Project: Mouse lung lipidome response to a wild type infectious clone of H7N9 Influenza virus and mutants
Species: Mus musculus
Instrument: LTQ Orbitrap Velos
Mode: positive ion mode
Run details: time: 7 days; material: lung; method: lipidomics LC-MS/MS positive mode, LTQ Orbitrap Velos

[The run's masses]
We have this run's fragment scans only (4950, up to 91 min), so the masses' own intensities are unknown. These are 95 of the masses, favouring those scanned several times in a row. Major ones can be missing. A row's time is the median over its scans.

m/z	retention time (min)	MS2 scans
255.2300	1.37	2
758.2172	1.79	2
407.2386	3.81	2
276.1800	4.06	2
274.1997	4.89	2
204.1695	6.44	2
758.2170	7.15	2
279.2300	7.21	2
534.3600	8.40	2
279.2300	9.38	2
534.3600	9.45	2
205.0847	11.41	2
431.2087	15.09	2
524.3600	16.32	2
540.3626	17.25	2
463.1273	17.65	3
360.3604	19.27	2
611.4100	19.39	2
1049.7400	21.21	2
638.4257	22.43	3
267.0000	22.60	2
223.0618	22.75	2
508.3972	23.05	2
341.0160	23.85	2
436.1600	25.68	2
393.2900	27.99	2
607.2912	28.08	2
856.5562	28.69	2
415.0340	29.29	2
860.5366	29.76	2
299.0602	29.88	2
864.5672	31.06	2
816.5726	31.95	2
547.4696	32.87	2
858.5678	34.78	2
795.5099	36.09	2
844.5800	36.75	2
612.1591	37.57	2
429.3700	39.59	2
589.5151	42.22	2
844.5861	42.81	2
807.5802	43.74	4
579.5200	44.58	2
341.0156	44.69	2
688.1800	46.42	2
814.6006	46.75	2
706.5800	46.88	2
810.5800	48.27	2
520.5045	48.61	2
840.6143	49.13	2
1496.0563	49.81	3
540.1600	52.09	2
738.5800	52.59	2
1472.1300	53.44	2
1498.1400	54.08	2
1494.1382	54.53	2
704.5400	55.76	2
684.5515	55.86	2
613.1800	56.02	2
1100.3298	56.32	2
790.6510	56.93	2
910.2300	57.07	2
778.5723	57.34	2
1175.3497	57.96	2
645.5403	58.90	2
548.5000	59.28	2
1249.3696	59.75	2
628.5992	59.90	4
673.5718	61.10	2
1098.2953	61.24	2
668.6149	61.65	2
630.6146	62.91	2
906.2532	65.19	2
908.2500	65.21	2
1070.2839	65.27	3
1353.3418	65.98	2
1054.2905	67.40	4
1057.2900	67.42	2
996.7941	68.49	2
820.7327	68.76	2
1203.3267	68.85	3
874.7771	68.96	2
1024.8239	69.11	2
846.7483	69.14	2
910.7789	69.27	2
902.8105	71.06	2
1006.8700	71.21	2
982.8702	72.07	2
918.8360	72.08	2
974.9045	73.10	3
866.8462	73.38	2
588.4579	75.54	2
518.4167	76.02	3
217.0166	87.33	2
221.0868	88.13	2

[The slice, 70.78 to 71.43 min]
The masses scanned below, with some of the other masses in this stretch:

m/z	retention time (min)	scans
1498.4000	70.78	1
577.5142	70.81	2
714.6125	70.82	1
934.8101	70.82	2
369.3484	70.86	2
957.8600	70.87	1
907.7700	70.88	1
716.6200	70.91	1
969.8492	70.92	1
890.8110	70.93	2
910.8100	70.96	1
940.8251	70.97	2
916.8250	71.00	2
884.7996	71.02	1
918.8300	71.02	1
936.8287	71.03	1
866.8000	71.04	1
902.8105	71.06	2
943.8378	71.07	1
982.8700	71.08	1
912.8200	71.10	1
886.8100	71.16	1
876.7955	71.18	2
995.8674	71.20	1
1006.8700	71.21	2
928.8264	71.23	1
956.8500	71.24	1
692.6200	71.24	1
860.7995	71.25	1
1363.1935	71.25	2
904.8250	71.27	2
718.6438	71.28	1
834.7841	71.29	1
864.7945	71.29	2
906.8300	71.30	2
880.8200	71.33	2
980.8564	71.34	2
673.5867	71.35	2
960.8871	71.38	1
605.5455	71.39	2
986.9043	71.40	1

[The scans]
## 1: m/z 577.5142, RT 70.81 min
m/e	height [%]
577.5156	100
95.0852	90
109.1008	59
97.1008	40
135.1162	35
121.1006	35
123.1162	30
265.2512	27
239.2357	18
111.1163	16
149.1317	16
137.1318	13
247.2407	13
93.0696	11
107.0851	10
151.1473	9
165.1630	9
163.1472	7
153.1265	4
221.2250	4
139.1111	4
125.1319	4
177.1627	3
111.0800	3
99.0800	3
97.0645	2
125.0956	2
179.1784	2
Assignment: The ion is C37H69O4+.
Peaks: m/z 93.0696 C7H9+ | m/z 95.0852 C7H11+ | m/z 97.1008 C7H13+ | m/z 107.0851 C8H11+ | m/z 109.1008 C8H13+ | m/z 111.1163 C8H15+ | m/z 121.1006 C9H13+ | m/z 123.1162 C9H15+ | m/z 125.1319 C9H17+ | m/z 135.1162 C10H15+ | m/z 137.1318 C10H17+ | m/z 139.1111 C9H15O+ | m/z 149.1317 C11H17+ | m/z 151.1473 C11H19+ | m/z 153.1265 C10H17O+ | m/z 163.1472 C12H19+ | m/z 165.1630 C12H21+ | m/z 221.2250 C16H29+ | m/z 239.2357 C16H31O+ | m/z 247.2407 C18H31+ | m/z 265.2512 C18H33O+ | m/z 577.5156 C37H69O4+ precursor

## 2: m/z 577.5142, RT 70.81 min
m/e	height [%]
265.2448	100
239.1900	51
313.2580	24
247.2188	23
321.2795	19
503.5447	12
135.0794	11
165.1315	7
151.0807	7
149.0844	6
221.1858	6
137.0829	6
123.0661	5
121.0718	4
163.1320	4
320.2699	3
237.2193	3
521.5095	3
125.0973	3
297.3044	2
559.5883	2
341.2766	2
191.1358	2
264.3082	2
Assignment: Ion formula probably C37H69O4+. This scan alone may not settle the call. Some main peaks are unassigned, so the spectrum may be mixed.

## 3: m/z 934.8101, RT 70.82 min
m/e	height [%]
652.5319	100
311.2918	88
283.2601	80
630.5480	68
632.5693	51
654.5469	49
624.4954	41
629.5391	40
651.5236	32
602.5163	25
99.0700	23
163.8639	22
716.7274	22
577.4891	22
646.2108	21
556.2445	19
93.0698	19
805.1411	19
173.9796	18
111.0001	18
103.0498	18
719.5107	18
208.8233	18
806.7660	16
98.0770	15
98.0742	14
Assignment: Small ions: 103.0498 C3H7N2O2+, 93.0698 C7H9+.

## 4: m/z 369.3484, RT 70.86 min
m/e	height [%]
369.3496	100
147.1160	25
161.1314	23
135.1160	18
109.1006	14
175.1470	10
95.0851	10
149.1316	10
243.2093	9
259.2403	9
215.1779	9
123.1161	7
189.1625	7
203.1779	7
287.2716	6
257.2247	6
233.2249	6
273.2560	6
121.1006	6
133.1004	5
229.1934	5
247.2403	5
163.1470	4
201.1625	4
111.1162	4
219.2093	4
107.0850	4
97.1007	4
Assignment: The ion is C27H45+.
Peaks: m/z 95.0851 C7H11+ | m/z 97.1007 C7H13+ | m/z 107.0850 C8H11+ | m/z 109.1006 C8H13+ | m/z 111.1162 C8H15+ | m/z 121.1006 C9H13+ | m/z 123.1161 C9H15+ | m/z 133.1004 C10H13+ | m/z 135.1160 C10H15+ | m/z 147.1160 C11H15+ | m/z 149.1316 C11H17+ | m/z 161.1314 C12H17+ | m/z 163.1470 C12H19+ | m/z 175.1470 C13H19+ (C14H26 lost) | m/z 189.1625 C14H21+ (C13H24 lost) | m/z 201.1625 C15H21+ (C12H24 lost) | m/z 203.1779 C15H23+ (C12H22 lost) | m/z 215.1779 C16H23+ (C11H22 lost) | m/z 219.2093 C16H27+ (C11H18 lost) | m/z 229.1934 C17H25+ (C10H20 lost) | m/z 233.2249 C17H29+ (C10H16 lost) | m/z 243.2093 C18H27+ (C9H18 lost) | m/z 247.2403 C18H31+ (C9H14 lost) | m/z 257.2247 C19H29+ (C8H16 lost) | m/z 259.2403 C19H31+ (C8H14 lost) | m/z 273.2560 C20H33+ (C7H12 lost) | m/z 287.2716 C21H35+ (C6H10 lost) | m/z 369.3496 C27H45+ precursor

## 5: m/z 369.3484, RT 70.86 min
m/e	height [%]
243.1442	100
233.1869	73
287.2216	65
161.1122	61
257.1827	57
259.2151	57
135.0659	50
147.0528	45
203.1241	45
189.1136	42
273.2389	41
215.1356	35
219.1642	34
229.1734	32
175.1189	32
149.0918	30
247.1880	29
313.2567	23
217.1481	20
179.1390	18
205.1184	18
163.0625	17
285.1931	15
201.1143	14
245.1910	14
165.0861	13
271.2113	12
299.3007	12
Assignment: The ion is C27H45+. This scan alone may not settle the call. Some main peaks are unassigned, so the spectrum may be mixed.

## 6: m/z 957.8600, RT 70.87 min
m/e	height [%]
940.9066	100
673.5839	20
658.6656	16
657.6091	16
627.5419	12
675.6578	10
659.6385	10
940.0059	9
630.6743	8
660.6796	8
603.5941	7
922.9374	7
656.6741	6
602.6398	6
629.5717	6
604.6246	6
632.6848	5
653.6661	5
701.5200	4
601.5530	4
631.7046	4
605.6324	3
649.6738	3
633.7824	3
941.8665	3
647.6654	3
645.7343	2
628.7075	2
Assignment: Ion formula probably C61H114NO6+. The selected precursor is its M+1 isotope peak.

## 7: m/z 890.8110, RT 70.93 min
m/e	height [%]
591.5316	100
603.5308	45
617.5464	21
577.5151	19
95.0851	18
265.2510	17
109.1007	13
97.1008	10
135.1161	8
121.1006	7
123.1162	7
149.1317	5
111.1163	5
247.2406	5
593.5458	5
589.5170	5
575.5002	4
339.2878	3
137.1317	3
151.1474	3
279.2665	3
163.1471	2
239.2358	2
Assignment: [M+NH4]+ of TG 53:2, C56H104O6 (rule-based lipid annotation). Only the total of carbons and double bonds is known.
Peaks: m/z 95.0851 C7H11+ | m/z 97.1008 C7H13+ | m/z 109.1007 C8H13+ | m/z 111.1163 C8H15+ | m/z 121.1006 C9H13+ | m/z 123.1162 C9H15+ | m/z 135.1161 C10H15+ | m/z 149.1317 C11H17+ | m/z 247.2406 C18H31+ | m/z 265.2510 C18H33O+ | m/z 575.5002 C37H67O4+ | m/z 577.5151 C37H69O4+ | m/z 589.5170 C38H69O4+ | m/z 591.5316 C38H71O4+ | m/z 593.5458 C38H73O4+ | m/z 603.5308 C39H71O4+ | m/z 617.5464 C40H73O4+

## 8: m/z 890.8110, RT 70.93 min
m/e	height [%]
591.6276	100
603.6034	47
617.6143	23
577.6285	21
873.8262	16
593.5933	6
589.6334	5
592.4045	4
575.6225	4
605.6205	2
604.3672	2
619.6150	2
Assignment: The ion is C56H108NO6+. This scan alone may not settle the call.
Peaks: m/z 603.6034 C41H79O2+

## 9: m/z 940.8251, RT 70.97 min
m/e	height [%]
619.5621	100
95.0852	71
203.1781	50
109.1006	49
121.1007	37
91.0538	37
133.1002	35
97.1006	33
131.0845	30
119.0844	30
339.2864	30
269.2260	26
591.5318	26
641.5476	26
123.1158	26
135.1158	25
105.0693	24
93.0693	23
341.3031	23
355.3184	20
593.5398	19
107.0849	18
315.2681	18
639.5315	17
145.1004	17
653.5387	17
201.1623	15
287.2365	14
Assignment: C60H110NO6+; most likely C60H106O6 as [M+NH4]+. No structure assigned. Class: Glycerolipids.
Peaks: m/z 91.0538 C7H7+ | m/z 93.0693 C7H9+ | m/z 95.0852 C7H11+ | m/z 97.1006 C7H13+ | m/z 105.0693 C8H9+ | m/z 107.0849 C8H11+ | m/z 109.1006 C8H13+ | m/z 119.0844 C9H11+ | m/z 121.1007 C9H13+ | m/z 123.1158 C9H15+ | m/z 131.0845 C10H11+ | m/z 133.1002 C10H13+ | m/z 135.1158 C10H15+ | m/z 145.1004 C11H13+ | m/z 201.1623 C15H21+ | m/z 203.1781 C15H23+ | m/z 269.2260 C20H29+ | m/z 287.2365 C20H31O+ | m/z 315.2681 C22H35O+ | m/z 339.2864 C21H39O3+ | m/z 341.3031 C21H41O3+ | m/z 355.3184 C22H43O3+ | m/z 591.5318 C38H71O4+ | m/z 619.5621 C40H75O4+ | m/z 639.5315 C42H71O4+ | m/z 641.5476 C42H73O4+

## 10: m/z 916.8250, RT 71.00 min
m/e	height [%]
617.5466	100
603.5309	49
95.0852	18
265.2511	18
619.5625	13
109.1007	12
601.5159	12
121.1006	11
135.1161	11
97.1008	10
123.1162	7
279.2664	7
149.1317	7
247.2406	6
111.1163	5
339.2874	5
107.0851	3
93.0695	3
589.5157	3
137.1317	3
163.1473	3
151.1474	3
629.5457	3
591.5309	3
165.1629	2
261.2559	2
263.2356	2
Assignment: [M+NH4]+ of TG 55:3, C58H106O6 (rule-based lipid annotation). Only the total of carbons and double bonds is known.
Peaks: m/z 95.0852 C7H11+ | m/z 97.1008 C7H13+ | m/z 109.1007 C8H13+ | m/z 111.1163 C8H15+ | m/z 121.1006 C9H13+ | m/z 123.1162 C9H15+ | m/z 135.1161 C10H15+ | m/z 149.1317 C11H17+ | m/z 247.2406 C18H31+ | m/z 265.2511 C18H33O+ | m/z 279.2664 C19H35O+ | m/z 339.2874 C21H39O3+ | m/z 601.5159 C39H69O4+ | m/z 603.5309 C39H71O4+ | m/z 617.5466 C40H73O4+ | m/z 619.5625 C40H75O4+

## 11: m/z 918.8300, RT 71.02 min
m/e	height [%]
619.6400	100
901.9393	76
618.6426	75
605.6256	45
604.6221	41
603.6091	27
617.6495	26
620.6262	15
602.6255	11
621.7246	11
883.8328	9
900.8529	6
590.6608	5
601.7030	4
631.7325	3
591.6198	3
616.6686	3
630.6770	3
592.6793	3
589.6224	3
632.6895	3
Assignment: Ion formula probably C58H110NO6+. The selected precursor is its M+2 isotope peak.

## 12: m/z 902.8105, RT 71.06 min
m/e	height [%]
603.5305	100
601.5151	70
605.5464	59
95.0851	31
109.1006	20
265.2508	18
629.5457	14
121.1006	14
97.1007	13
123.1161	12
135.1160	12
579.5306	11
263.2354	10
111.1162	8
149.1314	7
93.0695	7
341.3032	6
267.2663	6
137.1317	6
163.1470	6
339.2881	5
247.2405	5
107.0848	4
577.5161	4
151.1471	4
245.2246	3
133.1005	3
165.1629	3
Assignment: Lipid: TG 54:3 (C57H104O6, [M+NH4]+).
Peaks: m/z 93.0695 C7H9+ | m/z 95.0851 C7H11+ | m/z 97.1007 C7H13+ | m/z 107.0848 C8H11+ | m/z 109.1006 C8H13+ | m/z 111.1162 C8H15+ | m/z 121.1006 C9H13+ | m/z 123.1161 C9H15+ | m/z 135.1160 C10H15+ | m/z 137.1317 C10H17+ | m/z 149.1314 C11H17+ | m/z 163.1470 C12H19+ | m/z 247.2405 C18H31+ | m/z 263.2354 C18H31O+ | m/z 265.2508 C18H33O+ | m/z 267.2663 C18H35O+ | m/z 339.2881 C21H39O3+ | m/z 341.3032 C21H41O3+ | m/z 579.5306 C37H71O4+ | m/z 601.5151 C39H69O4+ | m/z 603.5305 C39H71O4+ | m/z 605.5464 C39H73O4+ | m/z 629.5457 C41H73O4+

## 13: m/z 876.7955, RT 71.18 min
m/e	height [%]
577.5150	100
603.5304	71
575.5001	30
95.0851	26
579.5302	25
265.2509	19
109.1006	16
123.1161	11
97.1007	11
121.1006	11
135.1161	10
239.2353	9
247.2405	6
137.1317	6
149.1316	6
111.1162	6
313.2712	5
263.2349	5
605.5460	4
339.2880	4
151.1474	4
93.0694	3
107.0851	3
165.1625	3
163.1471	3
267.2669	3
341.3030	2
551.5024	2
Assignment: [M+NH4]+ of TG 52:2, C55H102O6 (rule-based lipid annotation).
Peaks: m/z 95.0851 C7H11+ | m/z 97.1007 C7H13+ | m/z 109.1006 C8H13+ | m/z 111.1162 C8H15+ | m/z 121.1006 C9H13+ | m/z 123.1161 C9H15+ | m/z 135.1161 C10H15+ | m/z 137.1317 C10H17+ | m/z 149.1316 C11H17+ | m/z 239.2353 C16H31O+ | m/z 247.2405 C18H31+ | m/z 263.2349 C18H31O+ | m/z 265.2509 C18H33O+ | m/z 313.2712 C19H37O3+ | m/z 575.5001 C37H67O4+ | m/z 577.5150 C37H69O4+ | m/z 579.5302 C37H71O4+ | m/z 603.5304 C39H71O4+ | m/z 605.5460 C39H73O4+

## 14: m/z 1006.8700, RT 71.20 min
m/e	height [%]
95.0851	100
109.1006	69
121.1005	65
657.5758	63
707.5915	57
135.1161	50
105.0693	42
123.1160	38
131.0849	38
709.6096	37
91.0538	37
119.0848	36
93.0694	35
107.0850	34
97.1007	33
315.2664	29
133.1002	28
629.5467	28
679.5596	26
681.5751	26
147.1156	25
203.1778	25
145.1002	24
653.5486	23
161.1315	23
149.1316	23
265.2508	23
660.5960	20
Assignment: Lipid: TG 62:7 (C65H112O6, [M+NH4]+).
Peaks: m/z 91.0538 C7H7+ | m/z 93.0694 C7H9+ | m/z 95.0851 C7H11+ | m/z 97.1007 C7H13+ | m/z 105.0693 C8H9+ | m/z 107.0850 C8H11+ | m/z 109.1006 C8H13+ | m/z 119.0848 C9H11+ | m/z 121.1005 C9H13+ | m/z 123.1160 C9H15+ | m/z 131.0849 C10H11+ | m/z 133.1002 C10H13+ | m/z 135.1161 C10H15+ | m/z 145.1002 C11H13+ | m/z 147.1156 C11H15+ | m/z 149.1316 C11H17+ | m/z 161.1315 C12H17+ | m/z 203.1778 C15H23+ | m/z 265.2508 C18H33O+ | m/z 315.2664 C22H35O+ | m/z 629.5467 C41H73O4+ | m/z 653.5486 C43H73O4+ | m/z 657.5758 C43H77O4+ | m/z 679.5596 C45H75O4+ | m/z 681.5751 C45H77O4+ | m/z 707.5915 C47H79O4+ | m/z 709.6096 C47H81O4+

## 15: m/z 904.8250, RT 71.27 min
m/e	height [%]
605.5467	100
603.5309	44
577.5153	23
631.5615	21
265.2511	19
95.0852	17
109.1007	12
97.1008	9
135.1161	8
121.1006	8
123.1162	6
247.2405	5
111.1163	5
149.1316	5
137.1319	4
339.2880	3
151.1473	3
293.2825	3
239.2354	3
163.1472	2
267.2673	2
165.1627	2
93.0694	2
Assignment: [M+NH4]+ of TG 54:2, C57H106O6 (rule-based lipid annotation). Only the total of carbons and double bonds is known.
Peaks: m/z 95.0852 C7H11+ | m/z 97.1008 C7H13+ | m/z 109.1007 C8H13+ | m/z 111.1163 C8H15+ | m/z 121.1006 C9H13+ | m/z 123.1162 C9H15+ | m/z 135.1161 C10H15+ | m/z 149.1316 C11H17+ | m/z 247.2405 C18H31+ | m/z 265.2511 C18H33O+ | m/z 577.5153 C37H69O4+ | m/z 603.5309 C39H71O4+ | m/z 605.5467 C39H73O4+ | m/z 631.5615 C41H75O4+

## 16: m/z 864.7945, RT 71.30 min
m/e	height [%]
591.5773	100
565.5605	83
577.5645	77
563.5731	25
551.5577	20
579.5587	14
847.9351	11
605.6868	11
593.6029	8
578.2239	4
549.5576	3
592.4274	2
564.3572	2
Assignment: The ion is C54H106NO6+. This scan alone may not settle the call.

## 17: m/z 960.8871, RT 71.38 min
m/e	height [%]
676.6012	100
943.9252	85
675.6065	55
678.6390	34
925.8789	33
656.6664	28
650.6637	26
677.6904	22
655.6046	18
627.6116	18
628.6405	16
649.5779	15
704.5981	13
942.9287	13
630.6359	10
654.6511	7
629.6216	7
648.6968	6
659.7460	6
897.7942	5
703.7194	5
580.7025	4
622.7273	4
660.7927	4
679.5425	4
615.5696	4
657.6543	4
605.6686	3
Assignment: Ion formula probably C61H118NO6+.

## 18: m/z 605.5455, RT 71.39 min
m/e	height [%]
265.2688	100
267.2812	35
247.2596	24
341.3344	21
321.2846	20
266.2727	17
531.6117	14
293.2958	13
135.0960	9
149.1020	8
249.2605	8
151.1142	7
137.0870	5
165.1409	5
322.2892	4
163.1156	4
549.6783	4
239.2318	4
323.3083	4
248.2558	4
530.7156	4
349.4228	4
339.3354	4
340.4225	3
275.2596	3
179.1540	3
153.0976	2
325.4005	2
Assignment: The ion is C39H73O4+. This scan alone may not settle the call.

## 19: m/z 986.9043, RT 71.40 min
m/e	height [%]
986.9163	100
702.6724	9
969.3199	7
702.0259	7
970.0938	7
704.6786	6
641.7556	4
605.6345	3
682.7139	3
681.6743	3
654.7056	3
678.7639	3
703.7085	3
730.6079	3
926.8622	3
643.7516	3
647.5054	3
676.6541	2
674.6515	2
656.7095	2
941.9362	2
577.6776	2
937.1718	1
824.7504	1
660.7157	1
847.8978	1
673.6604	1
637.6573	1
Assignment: Ion formula probably C63H120NO6+.

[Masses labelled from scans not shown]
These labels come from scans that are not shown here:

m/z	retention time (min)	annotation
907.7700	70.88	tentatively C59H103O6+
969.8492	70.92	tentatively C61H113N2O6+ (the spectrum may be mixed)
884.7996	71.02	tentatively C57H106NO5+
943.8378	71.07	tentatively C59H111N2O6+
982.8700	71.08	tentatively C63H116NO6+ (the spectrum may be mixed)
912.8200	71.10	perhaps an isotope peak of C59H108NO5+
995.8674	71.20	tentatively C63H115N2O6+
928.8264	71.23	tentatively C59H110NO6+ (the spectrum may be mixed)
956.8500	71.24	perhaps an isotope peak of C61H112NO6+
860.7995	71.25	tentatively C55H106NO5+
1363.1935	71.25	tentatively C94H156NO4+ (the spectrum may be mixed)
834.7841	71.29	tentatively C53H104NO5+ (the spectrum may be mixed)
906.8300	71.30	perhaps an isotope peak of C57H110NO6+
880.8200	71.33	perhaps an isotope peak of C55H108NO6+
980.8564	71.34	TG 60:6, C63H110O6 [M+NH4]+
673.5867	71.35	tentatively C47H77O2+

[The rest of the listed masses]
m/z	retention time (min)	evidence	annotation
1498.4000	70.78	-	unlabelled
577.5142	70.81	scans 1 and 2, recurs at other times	C37H69O4+ (perhaps background, or a peak's tail)
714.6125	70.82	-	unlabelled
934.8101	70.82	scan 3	unlabelled
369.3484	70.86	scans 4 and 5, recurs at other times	C27H45+ (perhaps background, or a peak's tail)
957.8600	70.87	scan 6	perhaps an isotope peak of C61H114NO6+
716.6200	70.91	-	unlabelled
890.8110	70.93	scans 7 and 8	TG 53:2, C56H104O6 [M+NH4]+
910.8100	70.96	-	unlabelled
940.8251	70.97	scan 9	probably C60H106O6 [M+NH4]+
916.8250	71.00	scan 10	TG 55:3, C58H106O6 [M+NH4]+
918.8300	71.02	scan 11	perhaps an isotope peak of C58H110NO6+
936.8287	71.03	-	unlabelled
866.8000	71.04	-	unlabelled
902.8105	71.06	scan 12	TG 54:3, C57H104O6 [M+NH4]+
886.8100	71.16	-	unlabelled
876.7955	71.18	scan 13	TG 52:2, C55H102O6 [M+NH4]+
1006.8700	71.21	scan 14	TG 62:7, C65H112O6 [M+NH4]+
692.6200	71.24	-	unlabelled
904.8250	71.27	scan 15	TG 54:2, C57H106O6 [M+NH4]+
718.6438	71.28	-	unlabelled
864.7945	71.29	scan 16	probably C54H106NO6+
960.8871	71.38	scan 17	tentatively C61H118NO6+
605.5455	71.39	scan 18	probably C39H73O4+
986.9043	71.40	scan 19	tentatively C63H120NO6+